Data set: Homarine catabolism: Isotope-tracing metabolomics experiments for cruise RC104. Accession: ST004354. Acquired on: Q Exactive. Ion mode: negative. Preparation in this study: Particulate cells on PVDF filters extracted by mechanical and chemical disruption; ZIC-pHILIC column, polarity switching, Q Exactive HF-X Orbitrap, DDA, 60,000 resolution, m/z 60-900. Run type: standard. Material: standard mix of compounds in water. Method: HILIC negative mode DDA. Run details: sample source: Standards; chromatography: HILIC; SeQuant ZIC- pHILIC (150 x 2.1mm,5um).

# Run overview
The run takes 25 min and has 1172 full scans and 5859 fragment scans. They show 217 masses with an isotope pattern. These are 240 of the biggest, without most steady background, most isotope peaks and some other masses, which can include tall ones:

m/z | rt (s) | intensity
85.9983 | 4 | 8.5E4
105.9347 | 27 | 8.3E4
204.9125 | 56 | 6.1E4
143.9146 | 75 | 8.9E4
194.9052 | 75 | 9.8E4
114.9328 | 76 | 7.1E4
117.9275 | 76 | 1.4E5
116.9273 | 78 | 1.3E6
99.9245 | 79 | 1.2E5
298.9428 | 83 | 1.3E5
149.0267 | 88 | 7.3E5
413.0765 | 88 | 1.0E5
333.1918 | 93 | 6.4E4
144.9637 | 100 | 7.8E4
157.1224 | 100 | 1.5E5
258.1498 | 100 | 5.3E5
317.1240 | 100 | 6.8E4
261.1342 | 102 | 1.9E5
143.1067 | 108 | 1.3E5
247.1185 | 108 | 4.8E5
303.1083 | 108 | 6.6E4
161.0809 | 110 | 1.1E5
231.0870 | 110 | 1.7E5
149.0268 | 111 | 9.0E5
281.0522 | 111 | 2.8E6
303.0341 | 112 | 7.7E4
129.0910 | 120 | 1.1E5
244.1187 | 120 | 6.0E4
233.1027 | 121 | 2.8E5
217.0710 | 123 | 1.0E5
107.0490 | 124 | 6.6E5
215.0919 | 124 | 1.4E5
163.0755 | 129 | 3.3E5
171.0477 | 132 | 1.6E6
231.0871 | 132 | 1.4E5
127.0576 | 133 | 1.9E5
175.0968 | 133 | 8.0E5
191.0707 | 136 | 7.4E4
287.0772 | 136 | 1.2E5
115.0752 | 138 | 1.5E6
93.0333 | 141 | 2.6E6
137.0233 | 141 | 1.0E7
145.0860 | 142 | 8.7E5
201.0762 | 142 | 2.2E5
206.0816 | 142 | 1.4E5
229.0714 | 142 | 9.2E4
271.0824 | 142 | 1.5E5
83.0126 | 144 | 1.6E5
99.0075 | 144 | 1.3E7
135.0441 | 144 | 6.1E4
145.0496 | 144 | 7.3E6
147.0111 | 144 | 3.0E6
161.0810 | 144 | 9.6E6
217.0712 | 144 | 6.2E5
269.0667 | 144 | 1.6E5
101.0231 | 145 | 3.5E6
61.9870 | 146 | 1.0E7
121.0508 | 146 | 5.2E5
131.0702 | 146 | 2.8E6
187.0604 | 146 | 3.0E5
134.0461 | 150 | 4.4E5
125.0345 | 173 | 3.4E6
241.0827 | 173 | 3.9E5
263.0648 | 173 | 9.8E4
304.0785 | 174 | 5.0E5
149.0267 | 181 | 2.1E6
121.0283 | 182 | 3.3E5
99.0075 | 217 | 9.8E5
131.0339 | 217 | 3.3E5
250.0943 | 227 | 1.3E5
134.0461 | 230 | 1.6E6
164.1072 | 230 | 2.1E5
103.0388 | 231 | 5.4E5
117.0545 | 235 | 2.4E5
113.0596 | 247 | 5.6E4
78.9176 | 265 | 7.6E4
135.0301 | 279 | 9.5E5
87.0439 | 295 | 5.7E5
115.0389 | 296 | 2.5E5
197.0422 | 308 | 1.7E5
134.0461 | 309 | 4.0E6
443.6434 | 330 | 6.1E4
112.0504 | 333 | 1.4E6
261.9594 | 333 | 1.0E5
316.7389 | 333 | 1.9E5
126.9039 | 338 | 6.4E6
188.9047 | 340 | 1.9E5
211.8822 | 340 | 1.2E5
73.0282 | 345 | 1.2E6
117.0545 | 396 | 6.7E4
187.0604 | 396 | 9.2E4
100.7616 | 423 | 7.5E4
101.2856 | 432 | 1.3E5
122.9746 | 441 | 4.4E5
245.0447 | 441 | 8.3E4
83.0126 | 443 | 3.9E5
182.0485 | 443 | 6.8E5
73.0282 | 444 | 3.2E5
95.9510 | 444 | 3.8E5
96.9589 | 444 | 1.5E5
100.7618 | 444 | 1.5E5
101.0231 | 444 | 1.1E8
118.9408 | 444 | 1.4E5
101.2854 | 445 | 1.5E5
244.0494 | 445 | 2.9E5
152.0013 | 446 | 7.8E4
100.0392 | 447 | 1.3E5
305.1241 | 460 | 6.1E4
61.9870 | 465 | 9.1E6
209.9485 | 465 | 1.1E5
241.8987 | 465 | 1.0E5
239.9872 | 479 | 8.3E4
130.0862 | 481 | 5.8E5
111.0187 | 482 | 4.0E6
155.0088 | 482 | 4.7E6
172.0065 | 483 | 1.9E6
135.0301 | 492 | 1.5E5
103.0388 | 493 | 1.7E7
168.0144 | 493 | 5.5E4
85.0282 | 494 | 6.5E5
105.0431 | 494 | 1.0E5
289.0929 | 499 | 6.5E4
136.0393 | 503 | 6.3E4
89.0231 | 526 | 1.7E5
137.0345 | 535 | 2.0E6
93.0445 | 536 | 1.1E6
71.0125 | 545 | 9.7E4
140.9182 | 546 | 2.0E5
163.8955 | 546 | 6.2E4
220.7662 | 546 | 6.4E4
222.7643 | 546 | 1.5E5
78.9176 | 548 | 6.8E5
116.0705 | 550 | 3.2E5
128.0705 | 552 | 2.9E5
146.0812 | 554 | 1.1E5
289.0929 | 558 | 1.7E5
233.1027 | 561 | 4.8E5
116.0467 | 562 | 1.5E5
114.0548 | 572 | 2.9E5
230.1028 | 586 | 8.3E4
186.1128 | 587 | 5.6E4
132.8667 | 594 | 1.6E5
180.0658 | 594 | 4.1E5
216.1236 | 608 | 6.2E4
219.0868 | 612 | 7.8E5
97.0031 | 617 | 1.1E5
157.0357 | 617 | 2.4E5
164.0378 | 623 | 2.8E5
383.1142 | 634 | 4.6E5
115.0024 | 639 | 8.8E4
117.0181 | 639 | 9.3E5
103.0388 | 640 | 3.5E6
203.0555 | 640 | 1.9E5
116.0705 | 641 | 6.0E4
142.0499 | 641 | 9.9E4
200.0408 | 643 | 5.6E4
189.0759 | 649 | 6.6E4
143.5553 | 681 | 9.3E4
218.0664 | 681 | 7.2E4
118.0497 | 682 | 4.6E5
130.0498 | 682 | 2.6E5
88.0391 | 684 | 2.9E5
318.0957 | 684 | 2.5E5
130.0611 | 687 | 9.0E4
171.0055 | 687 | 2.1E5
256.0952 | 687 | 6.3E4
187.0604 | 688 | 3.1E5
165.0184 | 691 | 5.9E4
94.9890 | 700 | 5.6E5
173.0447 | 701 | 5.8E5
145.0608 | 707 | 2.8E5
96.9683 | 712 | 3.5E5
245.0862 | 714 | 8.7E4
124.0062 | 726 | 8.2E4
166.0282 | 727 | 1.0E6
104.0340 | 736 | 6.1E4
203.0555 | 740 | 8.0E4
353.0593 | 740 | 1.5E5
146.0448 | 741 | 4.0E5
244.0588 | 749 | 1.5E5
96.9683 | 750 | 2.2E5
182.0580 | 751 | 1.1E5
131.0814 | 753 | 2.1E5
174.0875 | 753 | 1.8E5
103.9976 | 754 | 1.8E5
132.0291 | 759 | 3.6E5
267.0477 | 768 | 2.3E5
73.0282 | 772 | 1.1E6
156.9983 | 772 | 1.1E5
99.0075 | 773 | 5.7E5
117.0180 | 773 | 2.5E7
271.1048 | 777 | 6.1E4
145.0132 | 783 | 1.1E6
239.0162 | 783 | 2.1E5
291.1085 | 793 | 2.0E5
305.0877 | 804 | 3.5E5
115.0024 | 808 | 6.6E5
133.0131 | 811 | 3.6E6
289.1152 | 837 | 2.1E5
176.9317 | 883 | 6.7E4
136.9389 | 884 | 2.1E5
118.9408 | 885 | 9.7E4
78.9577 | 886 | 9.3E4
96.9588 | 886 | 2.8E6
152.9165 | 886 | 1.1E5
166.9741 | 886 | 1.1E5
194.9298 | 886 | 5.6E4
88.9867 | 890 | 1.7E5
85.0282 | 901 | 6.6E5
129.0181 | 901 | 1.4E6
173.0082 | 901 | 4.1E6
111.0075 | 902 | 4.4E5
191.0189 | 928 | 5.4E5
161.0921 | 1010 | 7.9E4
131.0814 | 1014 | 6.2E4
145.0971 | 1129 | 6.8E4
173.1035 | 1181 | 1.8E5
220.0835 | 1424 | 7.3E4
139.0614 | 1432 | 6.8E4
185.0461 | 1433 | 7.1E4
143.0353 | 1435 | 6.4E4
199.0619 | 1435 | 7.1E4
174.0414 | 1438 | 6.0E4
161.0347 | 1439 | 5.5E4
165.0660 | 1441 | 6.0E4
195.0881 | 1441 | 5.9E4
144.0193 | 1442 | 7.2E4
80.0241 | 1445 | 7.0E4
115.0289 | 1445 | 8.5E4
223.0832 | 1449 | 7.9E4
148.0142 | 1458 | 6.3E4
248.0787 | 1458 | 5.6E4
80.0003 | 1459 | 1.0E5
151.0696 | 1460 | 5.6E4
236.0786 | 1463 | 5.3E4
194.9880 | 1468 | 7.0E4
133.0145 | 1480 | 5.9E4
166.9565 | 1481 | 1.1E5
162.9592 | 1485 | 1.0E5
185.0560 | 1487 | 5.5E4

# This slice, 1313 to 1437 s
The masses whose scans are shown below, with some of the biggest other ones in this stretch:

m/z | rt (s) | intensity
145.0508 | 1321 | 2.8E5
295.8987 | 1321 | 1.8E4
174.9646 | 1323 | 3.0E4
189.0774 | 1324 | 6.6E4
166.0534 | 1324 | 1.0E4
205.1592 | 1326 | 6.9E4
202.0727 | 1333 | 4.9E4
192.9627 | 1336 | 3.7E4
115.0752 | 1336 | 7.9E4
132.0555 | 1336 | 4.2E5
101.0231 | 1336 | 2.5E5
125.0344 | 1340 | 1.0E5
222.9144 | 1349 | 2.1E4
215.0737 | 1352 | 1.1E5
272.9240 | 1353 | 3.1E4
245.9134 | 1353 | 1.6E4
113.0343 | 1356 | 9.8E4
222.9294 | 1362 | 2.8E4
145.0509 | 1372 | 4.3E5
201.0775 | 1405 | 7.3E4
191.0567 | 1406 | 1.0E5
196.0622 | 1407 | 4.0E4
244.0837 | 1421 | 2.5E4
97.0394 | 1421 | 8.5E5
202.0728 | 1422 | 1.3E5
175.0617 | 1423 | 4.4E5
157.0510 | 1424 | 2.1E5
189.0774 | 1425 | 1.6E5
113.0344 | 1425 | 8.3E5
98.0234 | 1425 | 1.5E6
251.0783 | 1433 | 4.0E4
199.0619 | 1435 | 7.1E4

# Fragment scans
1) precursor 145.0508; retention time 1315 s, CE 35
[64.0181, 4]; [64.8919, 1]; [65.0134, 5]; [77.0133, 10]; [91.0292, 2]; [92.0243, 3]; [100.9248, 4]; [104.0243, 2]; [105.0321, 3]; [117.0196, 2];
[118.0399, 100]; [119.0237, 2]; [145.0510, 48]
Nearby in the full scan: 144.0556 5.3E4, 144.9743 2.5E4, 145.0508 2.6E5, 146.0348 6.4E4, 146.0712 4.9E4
Likely formula C7H6N4 ([M-H]-, ion C7H5N4-).
Fragment ions:
65.0134 C3HN2- loss of C4H4N2
77.0133 C4HN2- loss of C3H4N2
118.0399 C6H4N3- loss of HCN
145.0510 C7H5N4- precursor

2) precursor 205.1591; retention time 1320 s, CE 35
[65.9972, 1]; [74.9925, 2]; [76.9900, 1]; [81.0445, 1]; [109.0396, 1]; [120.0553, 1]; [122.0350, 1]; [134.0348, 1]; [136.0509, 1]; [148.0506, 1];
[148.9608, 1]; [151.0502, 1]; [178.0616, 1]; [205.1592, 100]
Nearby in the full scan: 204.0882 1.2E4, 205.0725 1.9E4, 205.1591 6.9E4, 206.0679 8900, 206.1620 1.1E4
No confident match or formula.

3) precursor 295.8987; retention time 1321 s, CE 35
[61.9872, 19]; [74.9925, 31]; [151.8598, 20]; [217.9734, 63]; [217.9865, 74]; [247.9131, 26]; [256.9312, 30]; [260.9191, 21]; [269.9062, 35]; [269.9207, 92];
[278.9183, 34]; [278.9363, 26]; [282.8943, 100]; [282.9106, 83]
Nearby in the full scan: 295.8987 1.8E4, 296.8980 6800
Likely inorganic or metal-containing ion.

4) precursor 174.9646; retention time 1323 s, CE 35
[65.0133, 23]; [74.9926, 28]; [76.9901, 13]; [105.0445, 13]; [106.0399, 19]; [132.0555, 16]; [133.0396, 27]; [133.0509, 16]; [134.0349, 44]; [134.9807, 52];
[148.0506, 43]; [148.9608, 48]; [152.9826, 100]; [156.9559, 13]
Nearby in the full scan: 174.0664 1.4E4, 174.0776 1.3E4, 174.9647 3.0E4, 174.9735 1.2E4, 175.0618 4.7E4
Not annotated. The spectrum may be mixed.

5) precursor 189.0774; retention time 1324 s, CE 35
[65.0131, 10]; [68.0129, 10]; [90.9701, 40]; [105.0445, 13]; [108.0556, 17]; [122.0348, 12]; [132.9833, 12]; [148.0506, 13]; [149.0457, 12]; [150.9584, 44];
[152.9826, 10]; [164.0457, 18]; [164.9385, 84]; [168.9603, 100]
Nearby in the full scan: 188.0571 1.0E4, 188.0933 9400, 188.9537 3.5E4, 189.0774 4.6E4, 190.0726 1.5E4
Small ions: 105.0445 C6H5N2-, 68.0129 C3H2NO-.

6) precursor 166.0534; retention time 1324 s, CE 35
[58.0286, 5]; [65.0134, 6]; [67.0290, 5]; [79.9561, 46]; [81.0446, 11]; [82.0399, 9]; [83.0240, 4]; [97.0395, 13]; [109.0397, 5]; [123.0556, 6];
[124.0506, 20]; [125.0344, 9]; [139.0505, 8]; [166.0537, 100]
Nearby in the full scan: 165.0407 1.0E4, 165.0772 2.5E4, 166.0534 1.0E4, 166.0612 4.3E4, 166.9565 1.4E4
Small ions: 58.0286 C2H4NO-. The spectrum may be mixed.

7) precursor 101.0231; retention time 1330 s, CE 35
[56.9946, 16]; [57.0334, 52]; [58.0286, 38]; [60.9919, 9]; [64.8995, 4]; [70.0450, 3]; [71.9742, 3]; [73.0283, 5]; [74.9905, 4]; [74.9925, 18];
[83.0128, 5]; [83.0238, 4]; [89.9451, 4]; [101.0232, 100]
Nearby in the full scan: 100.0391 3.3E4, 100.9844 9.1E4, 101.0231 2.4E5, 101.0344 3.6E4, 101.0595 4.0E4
Composition C4H5O3-; not identified further.

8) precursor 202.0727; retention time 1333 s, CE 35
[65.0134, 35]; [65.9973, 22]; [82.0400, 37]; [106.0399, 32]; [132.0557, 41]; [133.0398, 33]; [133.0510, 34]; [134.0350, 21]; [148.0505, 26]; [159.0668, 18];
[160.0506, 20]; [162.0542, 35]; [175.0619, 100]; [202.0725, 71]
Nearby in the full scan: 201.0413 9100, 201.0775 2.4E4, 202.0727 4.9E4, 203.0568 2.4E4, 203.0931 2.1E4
Best ion formula, uncertain: C9H8N5O-.
Fragment ions:
65.0134 C3HN2- loss of C6H7N3O
65.9973 C3NO- loss of C6H8N4
82.0400 C3H4N3- loss of C6H4N2O
106.0399 C5H4N3- loss of C4H4N2O
132.0557 C7H6N3- loss of C2H2N2O
133.0398 C7H5N2O- loss of C2H3N3
133.0510 C6H5N4- loss of C3H3NO
134.0350 C6H4N3O- loss of C3H4N2
148.0505 C7H6N3O- loss of C2H2N2
159.0668 C8H7N4- loss of HNCO
160.0506 C8H6N3O- loss of CH2N2
162.0542 C7H6N4O-•
175.0619 C8H7N4O- loss of HCN
202.0725 C9H8N5O- precursor

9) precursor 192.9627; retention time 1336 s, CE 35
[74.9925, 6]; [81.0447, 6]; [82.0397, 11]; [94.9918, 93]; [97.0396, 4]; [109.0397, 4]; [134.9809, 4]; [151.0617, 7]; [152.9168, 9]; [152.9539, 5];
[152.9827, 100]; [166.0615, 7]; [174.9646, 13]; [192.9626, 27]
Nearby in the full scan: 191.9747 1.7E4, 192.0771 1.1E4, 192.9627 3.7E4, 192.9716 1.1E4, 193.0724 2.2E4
Unknown.

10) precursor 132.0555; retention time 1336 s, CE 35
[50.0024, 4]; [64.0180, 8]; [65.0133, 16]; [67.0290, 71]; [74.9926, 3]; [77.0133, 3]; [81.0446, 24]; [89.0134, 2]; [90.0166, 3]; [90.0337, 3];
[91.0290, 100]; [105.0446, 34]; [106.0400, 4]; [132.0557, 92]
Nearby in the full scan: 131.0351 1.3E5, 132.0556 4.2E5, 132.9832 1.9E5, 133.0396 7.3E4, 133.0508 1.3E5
Best ion formula, uncertain: C7H6N3-. The call may need more than this one scan.
Fragment ions:
64.0180 C4H2N- loss of C3H4N2
65.0133 C3HN2- loss of C4H5N
67.0290 C3H3N2- loss of C4H3N
91.0290 C5H3N2- loss of C2H3N
105.0446 C6H5N2- loss of HCN
132.0557 C7H6N3- precursor

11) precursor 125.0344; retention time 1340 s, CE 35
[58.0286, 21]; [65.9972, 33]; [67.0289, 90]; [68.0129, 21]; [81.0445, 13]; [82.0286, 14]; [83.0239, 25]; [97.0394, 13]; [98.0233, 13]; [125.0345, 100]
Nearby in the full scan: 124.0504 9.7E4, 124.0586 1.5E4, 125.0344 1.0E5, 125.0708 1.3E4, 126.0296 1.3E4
Mass differences fit CO to 97.0394, C2H2O to 83.0239, HNCO to 82.0286, CO2 to 81.0445. Small ions: 98.0233 C4H4NO2-, 97.0394 C4H5N2O-, 83.0239 C3H3N2O-, 82.0286 C4H4NO-, 81.0445 C4H5N2-, 68.0129 C3H2NO-, 67.0289 C3H3N2-, 58.0286 C2H4NO-.

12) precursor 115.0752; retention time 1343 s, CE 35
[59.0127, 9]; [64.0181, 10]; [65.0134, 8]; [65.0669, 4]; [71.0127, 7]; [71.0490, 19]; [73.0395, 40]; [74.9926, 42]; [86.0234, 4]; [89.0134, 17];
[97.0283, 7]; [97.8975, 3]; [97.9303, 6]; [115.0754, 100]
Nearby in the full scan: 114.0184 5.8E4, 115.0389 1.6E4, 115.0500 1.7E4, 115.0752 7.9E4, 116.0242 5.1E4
Mass differences fit C4H8 to 59.0127. Small ions: 73.0395 C2H5N2O-, 71.0127 C3H3O2-, 59.0127 C2H3O2-.

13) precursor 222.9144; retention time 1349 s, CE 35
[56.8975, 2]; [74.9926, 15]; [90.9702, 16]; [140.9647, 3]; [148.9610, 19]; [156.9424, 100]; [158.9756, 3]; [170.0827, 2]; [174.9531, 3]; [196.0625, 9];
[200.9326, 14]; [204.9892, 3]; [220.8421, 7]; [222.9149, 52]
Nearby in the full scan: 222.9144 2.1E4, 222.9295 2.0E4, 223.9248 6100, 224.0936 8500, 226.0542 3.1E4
Likely inorganic or metal-containing ion.

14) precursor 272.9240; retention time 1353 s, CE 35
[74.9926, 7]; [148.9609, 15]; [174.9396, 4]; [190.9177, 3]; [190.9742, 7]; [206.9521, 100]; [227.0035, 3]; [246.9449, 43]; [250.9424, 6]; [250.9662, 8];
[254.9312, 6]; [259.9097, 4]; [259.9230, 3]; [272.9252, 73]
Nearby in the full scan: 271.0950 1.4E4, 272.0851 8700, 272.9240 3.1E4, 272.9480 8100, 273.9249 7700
Likely inorganic or metal-containing ion.

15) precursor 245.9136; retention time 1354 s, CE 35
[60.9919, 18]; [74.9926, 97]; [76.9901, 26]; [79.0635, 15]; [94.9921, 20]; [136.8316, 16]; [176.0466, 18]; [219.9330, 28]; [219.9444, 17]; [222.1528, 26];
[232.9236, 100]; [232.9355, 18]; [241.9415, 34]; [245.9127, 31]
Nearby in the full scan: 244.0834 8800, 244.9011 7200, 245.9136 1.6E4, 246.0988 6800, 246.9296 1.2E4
Likely inorganic or metal-containing ion.

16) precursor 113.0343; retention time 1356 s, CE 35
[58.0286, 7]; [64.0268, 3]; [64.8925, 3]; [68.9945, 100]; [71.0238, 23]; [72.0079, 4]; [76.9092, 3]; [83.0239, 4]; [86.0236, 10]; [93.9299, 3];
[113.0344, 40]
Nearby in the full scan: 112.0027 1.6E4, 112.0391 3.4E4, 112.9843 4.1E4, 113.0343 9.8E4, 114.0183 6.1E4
Mass differences fit HCN to 86.0236, C2H2O to 71.0238. Small ions: 86.0236 C3H4NO2-, 71.0238 C2H3N2O-, 58.0286 C2H4NO-.

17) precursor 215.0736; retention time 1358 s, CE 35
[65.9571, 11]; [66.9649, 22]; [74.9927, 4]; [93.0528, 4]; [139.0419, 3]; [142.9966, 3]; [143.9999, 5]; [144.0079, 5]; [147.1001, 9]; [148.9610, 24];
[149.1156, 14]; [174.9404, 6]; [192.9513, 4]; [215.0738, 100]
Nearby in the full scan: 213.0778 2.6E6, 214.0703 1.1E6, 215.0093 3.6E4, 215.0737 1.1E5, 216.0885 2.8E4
No annotation.

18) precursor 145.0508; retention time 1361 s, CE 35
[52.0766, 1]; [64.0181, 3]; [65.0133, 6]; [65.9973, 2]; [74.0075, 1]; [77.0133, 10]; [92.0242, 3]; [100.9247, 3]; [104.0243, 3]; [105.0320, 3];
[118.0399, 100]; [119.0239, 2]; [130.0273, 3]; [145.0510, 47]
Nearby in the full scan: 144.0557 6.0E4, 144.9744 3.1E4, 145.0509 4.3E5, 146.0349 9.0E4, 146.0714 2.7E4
Likely formula C7H6N4 ([M-H]-, ion C7H5N4-).
Fragment ions:
65.0133 C3HN2- loss of C4H4N2
77.0133 C4HN2- loss of C3H4N2
118.0399 C6H4N3- loss of HCN
145.0510 C7H5N4- precursor

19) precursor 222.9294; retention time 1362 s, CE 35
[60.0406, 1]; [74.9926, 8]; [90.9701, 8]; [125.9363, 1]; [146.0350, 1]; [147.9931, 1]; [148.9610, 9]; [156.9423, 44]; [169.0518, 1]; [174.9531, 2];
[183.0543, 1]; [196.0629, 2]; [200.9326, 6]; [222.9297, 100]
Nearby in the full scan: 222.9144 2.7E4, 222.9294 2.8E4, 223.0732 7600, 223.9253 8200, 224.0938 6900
Likely inorganic or metal-containing ion. The spectrum may be mixed.

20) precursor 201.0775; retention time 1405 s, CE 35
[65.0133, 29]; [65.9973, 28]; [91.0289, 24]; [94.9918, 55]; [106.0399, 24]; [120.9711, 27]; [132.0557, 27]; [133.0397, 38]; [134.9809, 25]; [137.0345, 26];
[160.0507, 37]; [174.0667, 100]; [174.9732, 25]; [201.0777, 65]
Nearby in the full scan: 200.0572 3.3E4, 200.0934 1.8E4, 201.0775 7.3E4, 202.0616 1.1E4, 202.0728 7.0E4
Small ions: 91.0289 C5H3N2-.

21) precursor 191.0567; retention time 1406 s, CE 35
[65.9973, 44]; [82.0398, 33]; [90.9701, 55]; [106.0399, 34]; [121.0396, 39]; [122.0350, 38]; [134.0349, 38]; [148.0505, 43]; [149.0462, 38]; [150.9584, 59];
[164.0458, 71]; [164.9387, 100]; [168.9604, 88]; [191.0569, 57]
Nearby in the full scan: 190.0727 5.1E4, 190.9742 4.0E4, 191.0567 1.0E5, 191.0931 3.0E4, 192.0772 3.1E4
Best ion formula, uncertain: C8H7N4O2-. This ion alone may not settle the call. The spectrum may be mixed.
Fragment ions:
65.9973 C3NO- loss of C5H7N3O
82.0398 C3H4N3- loss of C5H3NO2
106.0399 C5H4N3- loss of C3H3NO2
121.0396 C6H5N2O- loss of C2H2N2O
122.0350 C5H4N3O- loss of C3H3NO
134.0349 C6H4N3O- loss of C2H3NO
148.0505 C7H6N3O- loss of HNCO
149.0462 C6H5N4O- loss of C2H2O
164.0458 C7H6N3O2- loss of HCN
191.0569 C8H7N4O2- precursor

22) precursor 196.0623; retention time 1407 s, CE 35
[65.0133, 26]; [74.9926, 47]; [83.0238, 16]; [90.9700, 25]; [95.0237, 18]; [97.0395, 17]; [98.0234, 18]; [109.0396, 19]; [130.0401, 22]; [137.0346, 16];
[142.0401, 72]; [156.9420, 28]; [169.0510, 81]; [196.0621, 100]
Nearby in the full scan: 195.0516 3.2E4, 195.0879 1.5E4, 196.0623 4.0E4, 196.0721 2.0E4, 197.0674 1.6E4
Mass differences fit HCN to 169.0510.

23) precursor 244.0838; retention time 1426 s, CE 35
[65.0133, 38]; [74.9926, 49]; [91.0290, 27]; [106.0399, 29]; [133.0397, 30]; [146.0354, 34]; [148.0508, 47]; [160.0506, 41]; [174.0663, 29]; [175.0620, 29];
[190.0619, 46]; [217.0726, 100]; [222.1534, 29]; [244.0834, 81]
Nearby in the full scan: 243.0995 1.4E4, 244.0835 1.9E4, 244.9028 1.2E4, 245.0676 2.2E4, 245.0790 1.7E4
Best ion formula, uncertain: C11H10N5O2-.
Fragment ions:
65.0133 C3HN2- loss of C8H9N3O2
91.0290 C5H3N2- loss of C6H7N3O2
106.0399 C5H4N3- loss of C6H6N2O2
133.0397 C7H5N2O- loss of C4H5N3O
146.0354 C7H4N3O- loss of C4H6N2O
148.0508 C7H6N3O- loss of C4H4N2O
160.0506 C8H6N3O- loss of C3H4N2O
174.0663 C9H8N3O- loss of C2H2N2O
217.0726 C10H9N4O2- loss of HCN
244.0834 C11H10N5O2- precursor

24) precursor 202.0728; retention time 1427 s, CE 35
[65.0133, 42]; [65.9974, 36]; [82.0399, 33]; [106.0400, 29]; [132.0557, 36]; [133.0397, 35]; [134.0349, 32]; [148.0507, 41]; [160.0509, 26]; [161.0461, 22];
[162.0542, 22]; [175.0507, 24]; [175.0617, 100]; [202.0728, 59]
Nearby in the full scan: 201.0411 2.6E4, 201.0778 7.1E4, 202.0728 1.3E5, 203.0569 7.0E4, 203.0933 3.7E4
Best ion formula, uncertain: C9H8N5O-.
Fragment ions:
65.0133 C3HN2- loss of C6H7N3O
65.9974 C3NO- loss of C6H8N4
82.0399 C3H4N3- loss of C6H4N2O
106.0400 C5H4N3- loss of C4H4N2O
132.0557 C7H6N3- loss of C2H2N2O
133.0397 C7H5N2O- loss of C2H3N3
134.0349 C6H4N3O- loss of C3H4N2
148.0507 C7H6N3O- loss of C2H2N2
160.0509 C8H6N3O- loss of CH2N2
161.0461 C7H5N4O- loss of C2H3N
162.0542 C7H6N4O-•
175.0617 C8H7N4O- loss of HCN
202.0728 C9H8N5O- precursor

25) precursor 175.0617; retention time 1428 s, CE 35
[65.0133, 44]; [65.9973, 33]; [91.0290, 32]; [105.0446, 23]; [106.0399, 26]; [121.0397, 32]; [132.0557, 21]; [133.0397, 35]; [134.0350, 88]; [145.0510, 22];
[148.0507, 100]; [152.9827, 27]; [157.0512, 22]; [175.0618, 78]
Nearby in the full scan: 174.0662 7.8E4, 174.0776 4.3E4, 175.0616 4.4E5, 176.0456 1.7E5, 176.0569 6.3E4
Mass differences fit HCN to 148.0507, CH2O to 145.0510, HNCO to 132.0557. Small ions: 105.0446 C6H5N2-, 91.0290 C5H3N2-. Ranked ion formulas (unconfirmed): C8H7N4O-, score 0.36.

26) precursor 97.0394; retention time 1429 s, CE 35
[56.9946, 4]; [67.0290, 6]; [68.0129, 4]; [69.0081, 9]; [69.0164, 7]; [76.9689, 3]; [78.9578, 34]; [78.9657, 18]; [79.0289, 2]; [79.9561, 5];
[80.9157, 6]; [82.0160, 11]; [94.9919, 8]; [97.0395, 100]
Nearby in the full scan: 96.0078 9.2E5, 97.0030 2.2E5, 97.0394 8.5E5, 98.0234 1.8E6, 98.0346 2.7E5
Mass differences fit C2H4 to 69.0081, CH2O to 67.0290. Small ions: 79.0289 C4H3N2-, 69.0081 C2HN2O-, 68.0129 C3H2NO-, 67.0290 C3H3N2-.

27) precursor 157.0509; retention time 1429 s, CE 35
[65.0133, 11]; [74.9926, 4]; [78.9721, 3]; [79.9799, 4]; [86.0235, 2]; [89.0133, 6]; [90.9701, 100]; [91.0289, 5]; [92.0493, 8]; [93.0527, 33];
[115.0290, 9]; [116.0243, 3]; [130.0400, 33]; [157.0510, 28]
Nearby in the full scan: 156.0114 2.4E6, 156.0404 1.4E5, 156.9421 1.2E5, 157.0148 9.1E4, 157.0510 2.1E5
Best ion formula, uncertain: C7H9O4-. This ion alone may not settle the call. Some main peaks are unassigned, so the spectrum may be mixed. The spectrum may be mixed.

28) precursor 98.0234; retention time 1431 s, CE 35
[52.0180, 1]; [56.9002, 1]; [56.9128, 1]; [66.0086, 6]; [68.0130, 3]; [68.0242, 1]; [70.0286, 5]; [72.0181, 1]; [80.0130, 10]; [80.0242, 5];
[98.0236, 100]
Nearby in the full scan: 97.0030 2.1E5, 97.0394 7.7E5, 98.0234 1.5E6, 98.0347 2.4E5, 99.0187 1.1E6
Mass differences fit H2O to 80.0130, CO to 70.0286, CH2O to 68.0130, CH2O2 to 52.0180. Small ions: 80.0130 C4H2NO-, 70.0286 C3H4NO-, 68.0242 C2H2N3-, 68.0130 C3H2NO-, 52.0180 C3H2N-.

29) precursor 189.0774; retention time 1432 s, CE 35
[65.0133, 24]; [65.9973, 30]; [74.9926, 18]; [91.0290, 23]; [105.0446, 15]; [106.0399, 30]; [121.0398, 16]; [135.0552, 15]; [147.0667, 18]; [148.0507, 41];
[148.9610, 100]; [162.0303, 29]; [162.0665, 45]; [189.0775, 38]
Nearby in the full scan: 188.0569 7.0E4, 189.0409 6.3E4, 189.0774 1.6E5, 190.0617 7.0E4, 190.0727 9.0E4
Best ion formula, uncertain: C8H13O5-. This scan alone may not settle the call. Some main peaks are unassigned, so the spectrum may be mixed.

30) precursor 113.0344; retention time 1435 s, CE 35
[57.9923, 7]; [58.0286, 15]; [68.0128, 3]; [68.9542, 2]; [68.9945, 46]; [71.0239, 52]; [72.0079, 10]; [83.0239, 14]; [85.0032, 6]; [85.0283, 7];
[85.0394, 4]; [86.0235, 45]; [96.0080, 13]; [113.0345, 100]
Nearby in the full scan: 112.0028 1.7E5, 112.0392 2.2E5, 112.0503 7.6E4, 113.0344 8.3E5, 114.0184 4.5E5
Mass differences fit NH3 to 96.0080, HCN to 86.0235, CH2O to 83.0239, C2H2O to 71.0239. Small ions: 96.0080 C4H2NO2-, 86.0235 C3H4NO2-, 85.0394 C3H5N2O-, 85.0283 C4H5O2-, 83.0239 C3H3N2O-, 72.0079 C2H2NO2-, 71.0239 C2H3N2O-, 68.0128 C3H2NO-, 58.0286 C2H4NO-.

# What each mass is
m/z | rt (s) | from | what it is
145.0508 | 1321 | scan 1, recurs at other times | probably C7H6N4 [M-H]- (perhaps background, or a peak's tail)
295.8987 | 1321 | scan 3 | probably an inorganic or metal-containing ion
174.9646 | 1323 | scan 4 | no label
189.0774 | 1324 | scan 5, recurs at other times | no label (perhaps background, or a peak's tail)
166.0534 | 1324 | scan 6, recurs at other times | no label (perhaps background, or a peak's tail)
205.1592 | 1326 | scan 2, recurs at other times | no label (perhaps background, or a peak's tail)
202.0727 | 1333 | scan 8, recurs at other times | tentatively C9H8N5O- (perhaps background, or a peak's tail)
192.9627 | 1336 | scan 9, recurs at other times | no label (perhaps background, or a peak's tail)
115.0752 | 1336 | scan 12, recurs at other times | no label (perhaps background, or a peak's tail)
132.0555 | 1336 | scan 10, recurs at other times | tentatively C7H6N3- (perhaps background, or a peak's tail)
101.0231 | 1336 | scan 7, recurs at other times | probably C4H5O3- (perhaps background, or a peak's tail)
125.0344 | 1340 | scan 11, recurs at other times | no label (perhaps background, or a peak's tail)
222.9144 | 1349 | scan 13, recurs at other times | probably an inorganic or metal-containing ion (perhaps background, or a peak's tail)
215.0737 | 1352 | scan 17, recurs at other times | no label (perhaps background, or a peak's tail)
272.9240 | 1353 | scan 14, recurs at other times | probably an inorganic or metal-containing ion (perhaps background, or a peak's tail)
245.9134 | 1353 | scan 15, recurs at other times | probably an inorganic or metal-containing ion (perhaps background, or a peak's tail)
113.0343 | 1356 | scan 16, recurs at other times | no label (perhaps background, or a peak's tail)
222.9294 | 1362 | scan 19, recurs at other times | probably an inorganic or metal-containing ion (perhaps background, or a peak's tail)
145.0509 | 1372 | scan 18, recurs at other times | probably C7H6N4 [M-H]- (perhaps background, or a peak's tail)
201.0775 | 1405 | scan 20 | no label
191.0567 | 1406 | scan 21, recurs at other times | tentatively C8H7N4O2- (the spectrum may be mixed) (perhaps background, or a peak's tail)
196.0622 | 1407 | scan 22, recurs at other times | no label (perhaps background, or a peak's tail)
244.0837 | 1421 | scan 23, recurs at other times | tentatively C11H10N5O2- (perhaps background, or a peak's tail)
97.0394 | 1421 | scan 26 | no label
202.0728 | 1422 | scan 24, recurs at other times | tentatively C9H8N5O- (perhaps background, or a peak's tail)
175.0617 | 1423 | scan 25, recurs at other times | no label (perhaps background, or a peak's tail)
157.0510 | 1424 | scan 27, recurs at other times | tentatively C7H9O4- (the spectrum may be mixed) (perhaps background, or a peak's tail)
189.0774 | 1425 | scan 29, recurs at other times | tentatively C8H13O5- (the spectrum may be mixed) (perhaps background, or a peak's tail)
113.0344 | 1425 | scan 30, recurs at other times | no label (perhaps background, or a peak's tail)
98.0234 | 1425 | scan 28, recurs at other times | no label (perhaps background, or a peak's tail)
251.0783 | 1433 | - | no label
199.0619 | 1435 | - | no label